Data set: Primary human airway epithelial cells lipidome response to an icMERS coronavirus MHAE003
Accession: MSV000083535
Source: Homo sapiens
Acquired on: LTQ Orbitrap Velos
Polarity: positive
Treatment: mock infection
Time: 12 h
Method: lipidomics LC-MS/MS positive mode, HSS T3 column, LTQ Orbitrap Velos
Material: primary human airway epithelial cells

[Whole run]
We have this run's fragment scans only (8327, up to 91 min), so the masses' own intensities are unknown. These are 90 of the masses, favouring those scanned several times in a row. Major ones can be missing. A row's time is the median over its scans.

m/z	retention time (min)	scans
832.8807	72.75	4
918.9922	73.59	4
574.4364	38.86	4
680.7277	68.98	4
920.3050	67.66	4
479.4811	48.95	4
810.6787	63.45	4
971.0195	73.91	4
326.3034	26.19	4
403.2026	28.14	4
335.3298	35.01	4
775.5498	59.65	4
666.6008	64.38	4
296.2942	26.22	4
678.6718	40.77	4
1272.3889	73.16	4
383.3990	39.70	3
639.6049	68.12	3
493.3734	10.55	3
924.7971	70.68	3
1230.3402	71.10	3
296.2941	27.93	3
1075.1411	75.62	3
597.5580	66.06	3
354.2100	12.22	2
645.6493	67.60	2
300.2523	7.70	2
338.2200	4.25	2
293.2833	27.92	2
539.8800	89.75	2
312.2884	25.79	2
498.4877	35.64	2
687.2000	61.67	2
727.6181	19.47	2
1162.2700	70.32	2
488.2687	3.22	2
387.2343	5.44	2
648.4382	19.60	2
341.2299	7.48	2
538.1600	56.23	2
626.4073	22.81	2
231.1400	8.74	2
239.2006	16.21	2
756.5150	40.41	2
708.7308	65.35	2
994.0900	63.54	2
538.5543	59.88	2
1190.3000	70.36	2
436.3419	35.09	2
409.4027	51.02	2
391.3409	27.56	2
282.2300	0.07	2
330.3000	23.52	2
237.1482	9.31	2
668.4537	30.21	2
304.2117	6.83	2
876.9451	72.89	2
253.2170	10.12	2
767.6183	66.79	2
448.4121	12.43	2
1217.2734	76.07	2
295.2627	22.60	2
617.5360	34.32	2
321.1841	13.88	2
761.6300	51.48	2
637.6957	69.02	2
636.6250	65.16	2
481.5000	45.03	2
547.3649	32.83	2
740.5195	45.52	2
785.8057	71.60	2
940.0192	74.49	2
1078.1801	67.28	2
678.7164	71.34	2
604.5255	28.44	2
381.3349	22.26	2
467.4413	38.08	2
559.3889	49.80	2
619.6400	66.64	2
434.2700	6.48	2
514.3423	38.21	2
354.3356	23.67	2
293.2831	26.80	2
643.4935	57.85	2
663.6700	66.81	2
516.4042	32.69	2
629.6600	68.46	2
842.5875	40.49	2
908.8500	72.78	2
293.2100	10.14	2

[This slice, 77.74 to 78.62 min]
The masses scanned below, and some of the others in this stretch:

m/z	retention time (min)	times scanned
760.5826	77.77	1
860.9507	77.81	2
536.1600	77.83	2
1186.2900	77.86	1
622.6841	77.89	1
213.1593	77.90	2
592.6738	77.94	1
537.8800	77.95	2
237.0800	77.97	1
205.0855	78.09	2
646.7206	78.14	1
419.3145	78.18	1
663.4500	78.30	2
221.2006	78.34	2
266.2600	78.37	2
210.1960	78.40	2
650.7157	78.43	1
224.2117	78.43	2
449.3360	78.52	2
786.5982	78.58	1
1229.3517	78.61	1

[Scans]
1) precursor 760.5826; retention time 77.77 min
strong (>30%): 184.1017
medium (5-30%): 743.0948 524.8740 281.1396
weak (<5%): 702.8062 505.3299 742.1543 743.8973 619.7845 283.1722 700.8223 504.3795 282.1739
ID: Composition C42H83NO8P+; not identified further.
Assigned peaks:
  m/z 505.3299 C26H50O7P+
  m/z 281.1396 C15H21O5+

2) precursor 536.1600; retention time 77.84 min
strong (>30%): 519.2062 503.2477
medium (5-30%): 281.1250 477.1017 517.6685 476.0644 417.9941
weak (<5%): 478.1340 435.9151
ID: Reads as siloxane background ion. This scan alone may not settle the call.

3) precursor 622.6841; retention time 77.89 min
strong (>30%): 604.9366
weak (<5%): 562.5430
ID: Ion formula probably C42H88NO+. This scan alone may not settle the call.

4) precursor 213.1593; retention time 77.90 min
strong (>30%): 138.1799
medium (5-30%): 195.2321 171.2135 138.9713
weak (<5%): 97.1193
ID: Ion formula probably C11H21N2O2+. Some main peaks are unassigned, so the spectrum may be mixed.

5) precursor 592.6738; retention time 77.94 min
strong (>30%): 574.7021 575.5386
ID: Ion formula probably C41H86N+. This scan alone may not settle the call.

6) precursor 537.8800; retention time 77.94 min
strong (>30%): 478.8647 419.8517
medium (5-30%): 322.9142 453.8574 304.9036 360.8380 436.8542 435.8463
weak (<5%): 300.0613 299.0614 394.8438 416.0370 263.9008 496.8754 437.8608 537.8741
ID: Reads as inorganic or metal-containing ion.

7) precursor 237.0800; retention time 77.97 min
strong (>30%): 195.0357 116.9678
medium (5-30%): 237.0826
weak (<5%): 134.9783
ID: Reads as inorganic or metal-containing ion.

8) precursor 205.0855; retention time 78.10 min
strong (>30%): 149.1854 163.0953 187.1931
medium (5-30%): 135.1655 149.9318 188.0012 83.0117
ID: Ion formula probably C12H13O3+. This scan alone may not settle the call. Some main peaks are unassigned, so the spectrum may be mixed.

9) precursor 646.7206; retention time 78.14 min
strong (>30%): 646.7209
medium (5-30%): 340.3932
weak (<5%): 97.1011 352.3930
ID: Ion formula probably C45H92N+.
Assigned peaks:
  m/z 646.7209 precursor
  m/z 340.3932 C23H50N+
  m/z 97.1011 C7H13+
Structure candidates for C45H91N [M+H]+, most likely first:
  CCCCCCCCC=CCCCCCCCCCCCCN(C)CCCCCCCCCCCCCCCCCCCCCC (in silico) 0.11
  not listed 0.89

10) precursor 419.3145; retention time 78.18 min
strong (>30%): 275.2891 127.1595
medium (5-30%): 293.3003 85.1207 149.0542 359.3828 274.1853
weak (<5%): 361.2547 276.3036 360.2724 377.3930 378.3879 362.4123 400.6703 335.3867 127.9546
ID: Ion formula probably C26H43O4+. Some main peaks are unassigned, so the spectrum may be mixed.

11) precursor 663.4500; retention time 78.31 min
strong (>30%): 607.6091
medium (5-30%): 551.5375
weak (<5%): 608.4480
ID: Composition C42H64O4P+; not identified further. This scan alone may not settle the call. Some main peaks are unassigned, so the spectrum may be mixed.

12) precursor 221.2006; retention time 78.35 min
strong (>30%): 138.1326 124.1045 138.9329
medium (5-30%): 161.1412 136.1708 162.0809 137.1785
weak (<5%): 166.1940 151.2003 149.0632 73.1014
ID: Ion formula probably C14H25N2+. Another ion of the same compound would help confirm this. Some main peaks are unassigned, so the spectrum may be mixed.

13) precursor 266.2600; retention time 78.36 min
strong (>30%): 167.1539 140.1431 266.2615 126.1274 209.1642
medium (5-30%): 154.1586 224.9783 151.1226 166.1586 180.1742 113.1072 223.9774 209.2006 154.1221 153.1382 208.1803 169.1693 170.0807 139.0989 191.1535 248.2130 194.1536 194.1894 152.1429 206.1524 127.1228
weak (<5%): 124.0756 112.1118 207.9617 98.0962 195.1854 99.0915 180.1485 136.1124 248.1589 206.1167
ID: By mass alone: 169.1693 C10H21N2+, 167.1539 C10H19N2+, 166.1586 C11H20N+, 154.1586 C10H20N+, 153.1382 C9H17N2+, 152.1429 C10H18N+, 151.1226 C9H15N2+, 140.1431 C9H18N+, 127.1228 C7H15N2+, 126.1274 C8H16N+, 113.1072 C6H13N2+.

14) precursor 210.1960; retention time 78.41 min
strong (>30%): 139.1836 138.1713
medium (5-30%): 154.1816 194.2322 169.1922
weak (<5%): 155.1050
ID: Ion formula probably C12H24N3+. This scan alone may not settle the call. Some main peaks are unassigned, so the spectrum may be mixed.

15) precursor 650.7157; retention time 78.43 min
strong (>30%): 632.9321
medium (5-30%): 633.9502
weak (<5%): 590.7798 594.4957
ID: Reads as inorganic or metal-containing ion.

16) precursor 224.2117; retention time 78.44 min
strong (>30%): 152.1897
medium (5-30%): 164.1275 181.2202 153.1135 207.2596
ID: Composition C13H26N3+; not identified further. This scan alone may not settle the call. Some main peaks are unassigned, so the spectrum may be mixed.

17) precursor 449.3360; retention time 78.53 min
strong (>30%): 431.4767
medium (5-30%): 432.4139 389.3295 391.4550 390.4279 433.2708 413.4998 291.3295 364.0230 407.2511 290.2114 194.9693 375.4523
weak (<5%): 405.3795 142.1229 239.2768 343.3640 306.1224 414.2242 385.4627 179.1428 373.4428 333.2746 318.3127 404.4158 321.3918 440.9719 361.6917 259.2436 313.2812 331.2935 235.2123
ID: Ion formula probably C26H45N2O4+. This scan alone may not settle the call. Some main peaks are unassigned, so the spectrum may be mixed.

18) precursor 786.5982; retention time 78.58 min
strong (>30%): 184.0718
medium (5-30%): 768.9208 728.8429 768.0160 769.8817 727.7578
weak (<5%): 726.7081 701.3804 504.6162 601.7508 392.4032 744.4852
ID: PC 36:2, C44H84NO8P, [M+H]+; phosphatidylcholine by its class-specific fragments. Only the total of carbons and double bonds is known.
Assigned peaks:
  m/z 184.0718 C5H15NO4P+

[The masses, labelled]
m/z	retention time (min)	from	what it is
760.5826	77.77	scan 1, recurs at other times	C42H83NO8P+ (perhaps background, or a peak's tail)
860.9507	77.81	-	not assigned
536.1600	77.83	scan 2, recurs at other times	probably a siloxane background ion (perhaps background, or a peak's tail)
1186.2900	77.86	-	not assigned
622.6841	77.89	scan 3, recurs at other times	tentatively C42H88NO+ (perhaps background, or a peak's tail)
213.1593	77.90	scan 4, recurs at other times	tentatively C11H21N2O2+ (the spectrum may be mixed) (perhaps background, or a peak's tail)
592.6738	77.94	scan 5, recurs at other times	tentatively C41H86N+ (perhaps background, or a peak's tail)
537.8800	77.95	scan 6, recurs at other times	probably an inorganic or metal-containing ion (perhaps background, or a peak's tail)
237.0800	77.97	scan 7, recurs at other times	probably an inorganic or metal-containing ion (perhaps background, or a peak's tail)
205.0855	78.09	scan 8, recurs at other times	tentatively C12H13O3+ (the spectrum may be mixed) (perhaps background, or a peak's tail)
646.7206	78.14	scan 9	tentatively C45H92N+
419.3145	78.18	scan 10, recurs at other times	tentatively C26H43O4+ (the spectrum may be mixed) (perhaps background, or a peak's tail)
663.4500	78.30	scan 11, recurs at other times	probably C42H64O4P+ (the spectrum may be mixed) (perhaps background, or a peak's tail)
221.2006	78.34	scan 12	tentatively C14H25N2+ (the spectrum may be mixed)
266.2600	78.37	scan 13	not assigned
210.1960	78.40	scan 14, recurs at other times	tentatively C12H24N3+ (the spectrum may be mixed) (perhaps background, or a peak's tail)
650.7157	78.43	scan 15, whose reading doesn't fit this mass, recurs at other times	not assigned (perhaps background, or a peak's tail)
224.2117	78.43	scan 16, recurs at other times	probably C13H26N3+ (the spectrum may be mixed) (perhaps background, or a peak's tail)
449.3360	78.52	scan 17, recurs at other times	tentatively C26H45N2O4+ (the spectrum may be mixed) (perhaps background, or a peak's tail)
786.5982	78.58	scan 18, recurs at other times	PC 36:2, C44H84NO8P [M+H]+ (perhaps background, or a peak's tail)
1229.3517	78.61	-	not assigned